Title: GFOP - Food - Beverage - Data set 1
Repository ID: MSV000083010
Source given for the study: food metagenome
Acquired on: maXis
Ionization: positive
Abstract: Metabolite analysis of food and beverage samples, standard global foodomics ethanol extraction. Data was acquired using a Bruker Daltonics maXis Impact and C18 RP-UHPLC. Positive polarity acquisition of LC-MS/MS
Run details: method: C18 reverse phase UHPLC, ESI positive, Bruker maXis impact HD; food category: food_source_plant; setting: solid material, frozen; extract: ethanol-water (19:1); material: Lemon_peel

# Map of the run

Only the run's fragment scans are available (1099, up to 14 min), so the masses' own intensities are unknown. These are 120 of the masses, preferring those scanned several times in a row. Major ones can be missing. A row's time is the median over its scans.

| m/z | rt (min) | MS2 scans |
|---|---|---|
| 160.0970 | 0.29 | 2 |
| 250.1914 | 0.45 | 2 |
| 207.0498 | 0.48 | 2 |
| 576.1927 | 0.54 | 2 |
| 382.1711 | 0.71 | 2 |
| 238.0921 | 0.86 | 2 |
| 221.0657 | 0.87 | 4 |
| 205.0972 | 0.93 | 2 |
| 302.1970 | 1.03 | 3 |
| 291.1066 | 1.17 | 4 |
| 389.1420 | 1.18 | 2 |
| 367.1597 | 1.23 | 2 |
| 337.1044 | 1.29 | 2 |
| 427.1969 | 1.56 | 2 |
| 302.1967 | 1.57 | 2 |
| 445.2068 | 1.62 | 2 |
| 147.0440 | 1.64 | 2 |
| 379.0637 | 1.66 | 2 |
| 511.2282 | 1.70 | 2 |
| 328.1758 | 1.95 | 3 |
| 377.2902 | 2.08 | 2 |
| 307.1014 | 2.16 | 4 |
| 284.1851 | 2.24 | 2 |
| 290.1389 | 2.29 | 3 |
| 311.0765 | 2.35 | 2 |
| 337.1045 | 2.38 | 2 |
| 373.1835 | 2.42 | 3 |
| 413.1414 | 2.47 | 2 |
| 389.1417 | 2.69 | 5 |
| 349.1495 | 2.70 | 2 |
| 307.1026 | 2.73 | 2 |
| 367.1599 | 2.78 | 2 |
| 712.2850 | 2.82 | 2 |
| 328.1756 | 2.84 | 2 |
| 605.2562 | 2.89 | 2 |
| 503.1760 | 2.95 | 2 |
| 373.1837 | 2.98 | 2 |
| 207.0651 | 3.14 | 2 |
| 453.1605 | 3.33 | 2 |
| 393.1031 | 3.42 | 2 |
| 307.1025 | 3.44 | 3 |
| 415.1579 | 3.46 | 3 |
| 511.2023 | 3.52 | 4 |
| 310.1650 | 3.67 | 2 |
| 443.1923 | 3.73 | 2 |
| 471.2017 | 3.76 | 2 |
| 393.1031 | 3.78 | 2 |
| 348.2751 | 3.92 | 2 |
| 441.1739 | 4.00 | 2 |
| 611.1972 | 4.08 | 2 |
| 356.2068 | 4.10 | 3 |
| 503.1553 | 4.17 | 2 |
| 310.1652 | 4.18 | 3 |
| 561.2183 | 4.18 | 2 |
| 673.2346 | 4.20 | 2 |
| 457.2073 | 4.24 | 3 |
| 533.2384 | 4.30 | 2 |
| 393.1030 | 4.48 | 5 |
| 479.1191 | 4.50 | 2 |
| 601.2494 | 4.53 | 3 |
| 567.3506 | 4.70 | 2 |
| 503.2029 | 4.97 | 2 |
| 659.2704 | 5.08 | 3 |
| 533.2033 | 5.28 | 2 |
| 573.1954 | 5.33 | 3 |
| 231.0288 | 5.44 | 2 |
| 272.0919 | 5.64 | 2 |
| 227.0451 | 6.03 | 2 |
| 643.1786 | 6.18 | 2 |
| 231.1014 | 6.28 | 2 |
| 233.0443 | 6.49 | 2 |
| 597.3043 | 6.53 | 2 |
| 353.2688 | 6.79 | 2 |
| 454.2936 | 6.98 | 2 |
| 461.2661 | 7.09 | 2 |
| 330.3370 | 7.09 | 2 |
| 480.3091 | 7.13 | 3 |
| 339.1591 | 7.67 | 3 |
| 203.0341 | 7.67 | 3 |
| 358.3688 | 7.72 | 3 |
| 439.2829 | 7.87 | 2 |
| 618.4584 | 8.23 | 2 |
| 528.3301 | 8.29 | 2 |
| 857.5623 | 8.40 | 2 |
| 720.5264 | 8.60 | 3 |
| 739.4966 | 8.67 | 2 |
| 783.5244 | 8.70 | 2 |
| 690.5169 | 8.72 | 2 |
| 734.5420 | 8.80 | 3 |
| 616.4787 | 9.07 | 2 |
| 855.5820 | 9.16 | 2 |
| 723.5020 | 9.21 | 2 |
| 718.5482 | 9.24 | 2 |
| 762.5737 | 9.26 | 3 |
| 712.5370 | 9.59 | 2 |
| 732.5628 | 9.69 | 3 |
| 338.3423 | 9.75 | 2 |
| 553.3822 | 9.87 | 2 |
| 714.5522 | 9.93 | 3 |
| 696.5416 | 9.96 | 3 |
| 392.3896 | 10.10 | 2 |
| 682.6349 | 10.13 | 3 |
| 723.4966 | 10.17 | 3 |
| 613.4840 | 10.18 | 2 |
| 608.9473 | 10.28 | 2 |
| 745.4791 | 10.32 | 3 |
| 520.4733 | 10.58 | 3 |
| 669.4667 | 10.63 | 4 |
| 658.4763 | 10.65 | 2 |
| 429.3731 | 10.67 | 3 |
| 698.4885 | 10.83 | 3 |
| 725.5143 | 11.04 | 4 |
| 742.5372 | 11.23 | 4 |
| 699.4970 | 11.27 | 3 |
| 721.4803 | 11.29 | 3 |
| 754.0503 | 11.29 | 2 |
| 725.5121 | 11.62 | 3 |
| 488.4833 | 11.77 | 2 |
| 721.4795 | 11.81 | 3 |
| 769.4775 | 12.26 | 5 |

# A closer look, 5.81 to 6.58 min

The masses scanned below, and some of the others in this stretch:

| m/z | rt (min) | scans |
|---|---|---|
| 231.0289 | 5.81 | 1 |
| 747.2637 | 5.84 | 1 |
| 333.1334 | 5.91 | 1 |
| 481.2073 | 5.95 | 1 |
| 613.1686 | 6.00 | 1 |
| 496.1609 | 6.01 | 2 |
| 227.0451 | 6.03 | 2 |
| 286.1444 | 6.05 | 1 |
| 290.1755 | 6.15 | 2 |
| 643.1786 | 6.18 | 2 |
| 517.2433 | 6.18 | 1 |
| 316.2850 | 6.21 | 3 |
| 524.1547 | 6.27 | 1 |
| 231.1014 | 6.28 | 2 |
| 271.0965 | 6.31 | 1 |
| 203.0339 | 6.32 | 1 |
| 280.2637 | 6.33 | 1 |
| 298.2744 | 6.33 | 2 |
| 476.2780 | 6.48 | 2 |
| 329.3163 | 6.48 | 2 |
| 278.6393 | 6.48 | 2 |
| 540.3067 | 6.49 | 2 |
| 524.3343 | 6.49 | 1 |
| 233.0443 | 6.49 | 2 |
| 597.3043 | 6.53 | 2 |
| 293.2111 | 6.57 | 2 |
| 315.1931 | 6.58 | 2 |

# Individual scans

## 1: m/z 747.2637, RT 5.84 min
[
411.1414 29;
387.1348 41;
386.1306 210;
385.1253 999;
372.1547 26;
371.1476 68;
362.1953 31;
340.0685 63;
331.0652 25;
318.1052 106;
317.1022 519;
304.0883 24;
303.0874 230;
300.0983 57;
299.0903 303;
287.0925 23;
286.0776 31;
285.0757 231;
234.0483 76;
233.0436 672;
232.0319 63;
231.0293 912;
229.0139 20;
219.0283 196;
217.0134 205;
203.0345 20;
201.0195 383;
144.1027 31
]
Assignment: Best ion formula, uncertain: C38H44NaO14+. (p = 0.53).
Peak assignments:
385.1253 C19H22NaO7+
371.1476 C19H24NaO6+
317.1022 C17H17O6+
303.0874 C16H15O6+
299.0903 C15H16NaO5+
285.0757 C16H13O5+
231.0293 C12H7O5+
219.0283 C11H7O5+

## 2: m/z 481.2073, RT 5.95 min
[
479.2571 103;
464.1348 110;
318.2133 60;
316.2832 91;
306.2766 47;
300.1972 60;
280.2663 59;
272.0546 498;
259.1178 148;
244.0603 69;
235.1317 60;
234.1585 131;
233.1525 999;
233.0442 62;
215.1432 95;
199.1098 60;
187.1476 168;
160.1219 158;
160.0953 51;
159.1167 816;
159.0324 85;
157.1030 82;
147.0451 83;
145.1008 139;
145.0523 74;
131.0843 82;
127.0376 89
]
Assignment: By mass alone: 159.1167 C12H15+, 145.1008 C11H13+.

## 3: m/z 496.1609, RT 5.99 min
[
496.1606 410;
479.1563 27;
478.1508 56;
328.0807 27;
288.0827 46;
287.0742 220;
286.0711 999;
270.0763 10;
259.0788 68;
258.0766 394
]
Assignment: C26H26NO9+; most likely C26H25NO9 as [M+H]+. No structure assigned. (p = 0.78).
Peak assignments:
496.1606 precursor
478.1508 C26H24NO8+ loss of H2O
286.0711 C15H12NO5+
258.0766 C14H12NO4+
Chance of each structure for C26H25NO9 [M+H]+:
COc1cc(O)c2c(=O)c3ccc4c(c3n(C)c2c1)OC(CO)C(c1cc(OC)c(O)c(OC)c1)O4 (in silico), p=0.14
something else, p=0.86

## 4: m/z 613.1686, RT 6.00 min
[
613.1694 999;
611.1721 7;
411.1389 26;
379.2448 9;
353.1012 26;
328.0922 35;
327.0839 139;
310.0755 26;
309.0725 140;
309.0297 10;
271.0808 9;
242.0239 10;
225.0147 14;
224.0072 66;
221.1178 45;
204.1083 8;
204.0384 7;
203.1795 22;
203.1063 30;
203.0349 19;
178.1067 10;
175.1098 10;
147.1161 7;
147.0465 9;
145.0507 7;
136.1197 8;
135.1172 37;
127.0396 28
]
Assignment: Best ion formula, uncertain: C32H30NaO11+. (p = 0.57).
Peak assignments:
613.1694 precursor
411.1389 C30H19O2+
328.0922 C16H17NaO6+•
327.0839 C16H16NaO6+
309.0725 C16H14NaO5+
271.0808 C12H15O7+
221.1178 C13H17O3+
203.1063 C13H15O2+
203.0349 C11H7O4+
175.1098 C10H16NaO+
147.1161 C11H15+
135.1172 C10H15+
127.0396 C6H7O3+
Chance of each structure for C32H30O11 [M+Na]+:
CC(C)(O)C(O)COc1c2c(cc3ccoc13)C=CC1(O2)OC(COc2c3occc3cc3ccc(=O)oc23)C(C)(C)O1, p=0.21
CC(C)(OC(C)(C)C(O)COc1c2occc2cc2ccc(=O)oc12)C(O)COc1c2occc2cc2ccc(=O)oc12, p=0.08
CC(C)(O)C(O)COc1c2c(cc3occc13)OC1(C=C2)OC(COc2c3ccoc3cc3oc(=O)ccc23)C(C)(C)O1, p=0.05
CC(C)(O)C(O)COc1c2c(cc3occc13)OC1(C=C2)OC(COc2c3occc3cc3ccc(=O)oc23)C(C)(C)O1, p=0.04
something else, p=0.62

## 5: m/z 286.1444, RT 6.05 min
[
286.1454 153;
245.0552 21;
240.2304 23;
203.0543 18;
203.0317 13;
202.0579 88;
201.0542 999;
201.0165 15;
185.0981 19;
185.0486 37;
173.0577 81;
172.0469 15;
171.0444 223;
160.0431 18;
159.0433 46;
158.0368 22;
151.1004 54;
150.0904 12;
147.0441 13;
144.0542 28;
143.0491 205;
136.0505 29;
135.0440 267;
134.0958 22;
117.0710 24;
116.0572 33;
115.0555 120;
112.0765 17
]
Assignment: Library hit: Piperine; C17H19NO3; [M+H]+; C(C=Cc1ccc2c(c1)OCO2)=CC(=O)N1CCCCC1.
Peak assignments:
286.1454 precursor
201.0542 C12H9O3+ from *C(=O)C=CC=Cc1ccc2c(c1)OCO2
171.0444 C11H7O2+
159.0433 C10H7O2+
143.0491 C10H7O+
135.0440 C8H7O2+

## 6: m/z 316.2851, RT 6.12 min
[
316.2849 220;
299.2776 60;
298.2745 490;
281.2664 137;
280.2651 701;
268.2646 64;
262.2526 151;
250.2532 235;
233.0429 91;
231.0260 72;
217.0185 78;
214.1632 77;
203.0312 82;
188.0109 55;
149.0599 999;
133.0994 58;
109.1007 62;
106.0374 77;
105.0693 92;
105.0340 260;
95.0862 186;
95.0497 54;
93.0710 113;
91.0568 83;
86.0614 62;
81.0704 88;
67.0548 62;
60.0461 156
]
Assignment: C18H38NO3+; most likely C18H37NO3 as [M+H]+. No structure assigned.

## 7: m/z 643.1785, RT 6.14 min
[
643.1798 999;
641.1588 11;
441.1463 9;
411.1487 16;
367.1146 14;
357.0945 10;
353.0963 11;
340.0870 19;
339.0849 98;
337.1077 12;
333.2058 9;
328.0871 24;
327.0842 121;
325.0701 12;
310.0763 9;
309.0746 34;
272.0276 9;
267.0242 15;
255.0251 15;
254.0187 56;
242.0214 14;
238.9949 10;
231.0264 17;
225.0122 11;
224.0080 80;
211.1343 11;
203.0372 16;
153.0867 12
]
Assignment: Best ion formula, uncertain: C33H32NaO12+. (p = 0.55).
Peak assignments:
643.1798 precursor
441.1463 C29H22NaO3+
367.1146 C19H20NaO6+
357.0945 C17H18NaO7+
339.0849 C17H16NaO6+
337.1077 C20H17O5+
327.0842 C16H16NaO6+
325.0701 C18H13O6+
309.0746 C16H14NaO5+
254.0187 C12H7NaO5+•
231.0264 C10H8NaO5+

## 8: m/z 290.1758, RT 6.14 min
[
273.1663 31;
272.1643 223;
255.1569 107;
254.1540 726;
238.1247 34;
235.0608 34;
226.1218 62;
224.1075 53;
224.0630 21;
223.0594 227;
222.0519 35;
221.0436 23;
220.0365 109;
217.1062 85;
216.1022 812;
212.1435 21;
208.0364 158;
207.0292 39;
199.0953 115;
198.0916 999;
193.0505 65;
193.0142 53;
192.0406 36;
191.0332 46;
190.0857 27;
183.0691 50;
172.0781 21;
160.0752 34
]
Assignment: Ion formula C17H24NO3+; adduct and structure open. (p = 0.97).
Peak assignments:
272.1643 C17H22NO2+ loss of H2O
254.1540 C17H20NO+ loss of 2 H2O
224.1075 C15H14NO+
216.1022 C13H14NO2+ loss of C4H10O

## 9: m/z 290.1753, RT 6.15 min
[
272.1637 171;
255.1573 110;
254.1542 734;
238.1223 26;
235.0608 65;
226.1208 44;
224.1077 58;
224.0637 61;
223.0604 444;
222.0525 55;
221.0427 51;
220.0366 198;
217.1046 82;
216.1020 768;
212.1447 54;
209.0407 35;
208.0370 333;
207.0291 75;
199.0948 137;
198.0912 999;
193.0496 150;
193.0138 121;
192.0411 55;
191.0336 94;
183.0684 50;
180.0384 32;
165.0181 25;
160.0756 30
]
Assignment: Losses from the precursor: H2O to 272.1637, 2 H2O to 254.1542. Candidate ion formulas, none certain: C17H24NO3+, score 0.54. If right, neutral C17H23NO3, [M+H]+. Assuming C17H24NO3+: fragment formulas: 272.1637 C17H22NO2+, 254.1542 C17H20NO+, 224.1077 C15H14NO+, 216.1020 C13H14NO2+.

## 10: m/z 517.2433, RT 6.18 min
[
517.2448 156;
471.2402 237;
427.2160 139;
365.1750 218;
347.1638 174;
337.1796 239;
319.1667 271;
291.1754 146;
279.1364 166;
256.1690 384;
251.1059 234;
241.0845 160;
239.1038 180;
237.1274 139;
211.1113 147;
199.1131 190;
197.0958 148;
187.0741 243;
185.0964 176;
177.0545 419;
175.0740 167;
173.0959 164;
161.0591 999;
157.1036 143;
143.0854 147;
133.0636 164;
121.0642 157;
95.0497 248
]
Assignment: Losses from the precursor: C6H12O6 to 337.1796. By mass alone: 143.0854 C11H11+, 95.0497 C6H7O+.

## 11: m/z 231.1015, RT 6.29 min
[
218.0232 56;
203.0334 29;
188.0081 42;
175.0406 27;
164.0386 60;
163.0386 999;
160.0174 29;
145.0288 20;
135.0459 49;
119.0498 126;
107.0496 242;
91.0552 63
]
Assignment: C14H15O3+; most likely C14H14O3 as [M+H]+. No structure assigned. (p = 0.98). Likely class: Coumarins and derivatives.
Peak assignments:
163.0386 C9H7O3+ loss of C5H8
119.0498 C8H7O+
107.0496 C7H7O+
91.0552 C7H7+
Chance of each structure for C14H14O3 [M+H]+:
7-Prenyloxycoumarin, CC(C)=CCOc1ccc2ccc(=O)oc2c1, p=0.11
something else, p=0.89

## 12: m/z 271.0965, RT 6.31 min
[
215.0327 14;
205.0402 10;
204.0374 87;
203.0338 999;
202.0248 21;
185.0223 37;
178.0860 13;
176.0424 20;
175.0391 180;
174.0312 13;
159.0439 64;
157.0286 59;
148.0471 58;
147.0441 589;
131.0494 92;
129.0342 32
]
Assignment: Ion formula C16H15O4+; adduct and structure open. (p = 1.00).
Peak assignments:
203.0338 C11H7O4+ loss of C5H8
175.0391 C10H7O3+ loss of C6H8O
159.0439 C10H7O2+
147.0441 C9H7O2+
131.0494 C9H7O+

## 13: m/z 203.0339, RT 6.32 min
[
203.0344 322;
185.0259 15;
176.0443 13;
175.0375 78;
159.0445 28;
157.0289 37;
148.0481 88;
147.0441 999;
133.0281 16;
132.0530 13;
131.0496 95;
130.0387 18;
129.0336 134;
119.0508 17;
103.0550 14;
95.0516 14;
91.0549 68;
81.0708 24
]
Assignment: Ion formula C11H7O4+; adduct and structure open. (p = 1.00).
Peak assignments:
203.0344 precursor
147.0441 C9H7O2+ loss of C2O2
131.0496 C9H7O+ loss of C2O3
129.0336 C9H5O+ loss of C2H2O3

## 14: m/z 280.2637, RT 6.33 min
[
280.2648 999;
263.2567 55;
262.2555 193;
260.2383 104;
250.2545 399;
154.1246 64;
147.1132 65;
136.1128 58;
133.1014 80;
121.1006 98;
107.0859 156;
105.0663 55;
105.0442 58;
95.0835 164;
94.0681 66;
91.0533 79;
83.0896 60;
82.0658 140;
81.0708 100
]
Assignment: By mass alone: 136.1128 C9H14N+, 107.0859 C8H11+, 82.0658 C5H8N+.

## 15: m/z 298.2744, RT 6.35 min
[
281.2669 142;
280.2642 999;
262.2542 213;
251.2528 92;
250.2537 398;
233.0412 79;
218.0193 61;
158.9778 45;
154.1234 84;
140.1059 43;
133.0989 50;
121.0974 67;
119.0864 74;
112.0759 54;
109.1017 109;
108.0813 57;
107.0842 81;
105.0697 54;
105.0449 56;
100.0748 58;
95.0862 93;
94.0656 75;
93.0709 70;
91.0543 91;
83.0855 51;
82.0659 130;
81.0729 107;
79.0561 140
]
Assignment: C18H36NO2+; most likely C18H35NO2 as [M+H]+. No structure assigned. (p = 0.97).
Peak assignments:
280.2642 C18H34NO+ loss of H2O
262.2542 C18H32N+ loss of 2 H2O
250.2537 C17H32N+ loss of CH4O2
154.1234 C9H16NO+
119.0864 C9H11+
112.0759 C6H10NO+
109.1017 C8H13+
108.0813 C7H10N+
105.0697 C8H9+
95.0862 C7H11+
94.0656 C6H8N+
93.0709 C7H9+
91.0543 C7H7+
83.0855 C6H11+
82.0659 C5H8N+

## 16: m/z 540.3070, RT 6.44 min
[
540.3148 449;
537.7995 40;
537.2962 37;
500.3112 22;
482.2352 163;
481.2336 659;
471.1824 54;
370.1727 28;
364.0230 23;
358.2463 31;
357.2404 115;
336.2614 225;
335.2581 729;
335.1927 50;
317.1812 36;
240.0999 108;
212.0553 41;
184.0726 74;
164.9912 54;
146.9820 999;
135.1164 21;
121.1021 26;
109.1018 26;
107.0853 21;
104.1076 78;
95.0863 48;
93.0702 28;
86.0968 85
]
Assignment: C26H48NNaO7P+; most likely C26H48NO7P as [M+Na]+. No structure assigned. (p = 0.96). Likely class: Glycerophospholipids.
Peak assignments:
481.2336 C23H39NaO7P+ loss of C3H9N
335.2581 C21H35O3+
146.9820 C2H5NaO4P+
104.1076 C5H14NO+
95.0863 C7H11+
86.0968 C5H12N+

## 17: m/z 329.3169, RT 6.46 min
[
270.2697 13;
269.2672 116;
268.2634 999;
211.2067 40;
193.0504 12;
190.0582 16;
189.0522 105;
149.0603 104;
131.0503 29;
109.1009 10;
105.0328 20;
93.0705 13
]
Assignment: Likely N,N-dimethyl-3-(tetradecanoylamino)propan-1-amine oxide, CCCCCCCCCCCCCC(=O)NCCC[N+](C)(C)[O-] or a close isomer (C19H40N2O2, [M+H]+). (p = 0.73).
Peak assignments:
268.2634 C17H34NO+ loss of C2H7NO

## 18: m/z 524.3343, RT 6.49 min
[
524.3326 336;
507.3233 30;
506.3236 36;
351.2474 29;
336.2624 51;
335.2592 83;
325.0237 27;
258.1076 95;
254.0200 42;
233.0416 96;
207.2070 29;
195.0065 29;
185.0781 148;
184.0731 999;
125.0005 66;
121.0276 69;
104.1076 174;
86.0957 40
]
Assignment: A weak lead: LPC 17:1;O, C25H50NO8P, [M+H]+. (p = 0.65).
Peak assignments:
524.3326 precursor
233.0416 C5H14O8P+
184.0731 C5H15NO4P+
125.0005 C2H6O4P+
121.0276 C7H5O2+
104.1076 C5H14NO+

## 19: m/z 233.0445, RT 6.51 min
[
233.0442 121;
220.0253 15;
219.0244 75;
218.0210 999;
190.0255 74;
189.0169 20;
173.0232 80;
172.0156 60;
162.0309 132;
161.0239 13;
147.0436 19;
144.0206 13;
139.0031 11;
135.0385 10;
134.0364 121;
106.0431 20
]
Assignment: Ion formula C12H9O5+; adduct and structure open. (p = 1.00). Likely class: Coumarins and derivatives.
Peak assignments:
233.0442 precursor
218.0210 C11H6O5+•
162.0309 C9H6O3+•
134.0364 C8H6O2+•

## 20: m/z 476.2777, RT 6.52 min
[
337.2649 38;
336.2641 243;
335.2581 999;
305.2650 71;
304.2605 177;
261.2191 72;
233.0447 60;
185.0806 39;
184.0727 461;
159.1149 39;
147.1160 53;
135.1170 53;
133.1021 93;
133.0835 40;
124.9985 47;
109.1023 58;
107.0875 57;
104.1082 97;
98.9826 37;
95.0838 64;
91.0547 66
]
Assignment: Ion formula C23H43NO7P+; adduct and structure open. (p = 1.00).
Peak assignments:
335.2581 C21H35O3+
184.0727 C5H15NO4P+
147.1160 C11H15+
135.1170 C10H15+
133.1021 C10H13+
91.0547 C7H7+

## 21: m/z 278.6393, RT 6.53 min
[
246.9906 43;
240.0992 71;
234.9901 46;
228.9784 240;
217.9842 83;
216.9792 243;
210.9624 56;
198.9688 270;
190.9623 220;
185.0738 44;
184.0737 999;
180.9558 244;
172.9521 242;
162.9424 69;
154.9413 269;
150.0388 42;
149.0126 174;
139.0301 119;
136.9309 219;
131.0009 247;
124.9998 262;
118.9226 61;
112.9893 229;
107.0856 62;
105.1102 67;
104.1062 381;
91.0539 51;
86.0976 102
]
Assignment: No annotation.

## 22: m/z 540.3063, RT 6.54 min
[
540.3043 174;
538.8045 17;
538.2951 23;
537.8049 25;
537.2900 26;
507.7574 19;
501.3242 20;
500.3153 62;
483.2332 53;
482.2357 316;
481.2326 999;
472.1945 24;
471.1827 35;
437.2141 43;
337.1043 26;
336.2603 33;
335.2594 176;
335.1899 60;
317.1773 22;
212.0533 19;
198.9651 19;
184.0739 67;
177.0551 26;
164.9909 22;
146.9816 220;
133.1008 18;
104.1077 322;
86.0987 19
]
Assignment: C26H48NNaO7P+; most likely C26H48NO7P as [M+Na]+. No structure assigned. (p = 0.94). Likely class: Glycerophospholipids.
Peak assignments:
540.3043 precursor
500.3153 C26H47NO6P+ loss of HNaO
481.2326 C23H39NaO7P+ loss of C3H9N
335.2594 C21H35O3+
146.9816 C2H5NaO4P+
104.1077 C5H14NO+

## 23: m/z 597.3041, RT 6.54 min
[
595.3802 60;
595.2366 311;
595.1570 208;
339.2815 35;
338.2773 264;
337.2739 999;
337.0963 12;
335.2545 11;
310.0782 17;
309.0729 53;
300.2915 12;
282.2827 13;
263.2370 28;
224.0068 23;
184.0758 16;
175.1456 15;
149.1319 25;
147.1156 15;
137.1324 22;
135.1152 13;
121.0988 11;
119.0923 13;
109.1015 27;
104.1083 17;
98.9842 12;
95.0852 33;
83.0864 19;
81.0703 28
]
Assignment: A weak lead: LPI 18:2, C27H49O12P, [M+H]+. (p = 0.61).
Peak assignments:
337.2739 C21H37O3+
309.0729 C11H18O8P+

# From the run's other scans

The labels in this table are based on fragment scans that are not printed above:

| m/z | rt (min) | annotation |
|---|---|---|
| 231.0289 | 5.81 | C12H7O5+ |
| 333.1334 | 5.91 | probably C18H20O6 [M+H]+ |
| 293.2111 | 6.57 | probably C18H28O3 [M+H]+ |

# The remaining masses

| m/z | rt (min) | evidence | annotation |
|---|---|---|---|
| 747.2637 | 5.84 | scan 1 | tentatively C38H44NaO14+ |
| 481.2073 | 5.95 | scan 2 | unknown |
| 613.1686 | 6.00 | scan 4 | tentatively C32H30NaO11+ |
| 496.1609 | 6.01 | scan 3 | probably C26H25NO9 [M+H]+ |
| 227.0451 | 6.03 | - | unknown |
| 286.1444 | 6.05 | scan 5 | putatively Piperine, C17H19NO3 [M+H]+ |
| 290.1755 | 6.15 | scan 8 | C17H24NO3+ |
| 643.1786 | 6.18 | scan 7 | tentatively C33H32NaO12+ |
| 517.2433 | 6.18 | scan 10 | unknown |
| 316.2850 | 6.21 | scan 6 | probably C18H37NO3 [M+H]+ |
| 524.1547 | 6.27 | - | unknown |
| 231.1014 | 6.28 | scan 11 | probably C14H14O3 [M+H]+ |
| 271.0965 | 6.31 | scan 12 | C16H15O4+ |
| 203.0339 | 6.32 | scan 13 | C11H7O4+ |
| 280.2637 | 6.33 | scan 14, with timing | probably [M+H-H2O]+ of the molecule that gives 298.2744 (C18H35NO2) |
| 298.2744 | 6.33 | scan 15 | probably C18H35NO2 [M+H]+ |
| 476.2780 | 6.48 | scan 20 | C23H43NO7P+ |
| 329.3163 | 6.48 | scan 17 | likely N,N-dimethyl-3-(tetradecanoylamino)propan-1-amine oxide or an isomer, C19H40N2O2 [M+H]+, usually a lab contaminant |
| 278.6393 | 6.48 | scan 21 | unknown |
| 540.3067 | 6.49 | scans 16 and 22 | probably C26H48NO7P [M+Na]+ |
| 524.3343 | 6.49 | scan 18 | tentatively LPC 17:1;O, C25H50NO8P [M+H]+ |
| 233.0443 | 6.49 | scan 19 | C12H9O5+ |
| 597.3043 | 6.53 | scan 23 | tentatively LPI 18:2, C27H49O12P [M+H]+ |
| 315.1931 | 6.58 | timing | probably [M+Na]+ of the molecule that gives 293.2111 (C18H28O3) |

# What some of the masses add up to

- At 6.33 min, 2 masses probably come from one molecule, C18H35NO2: 298.2744 [M+H]+ and 280.2637 [M+H-H2O]+.
- At 6.57 min, 2 masses probably come from one molecule, C18H28O3: 293.2111 [M+H]+ and 315.1931 [M+Na]+.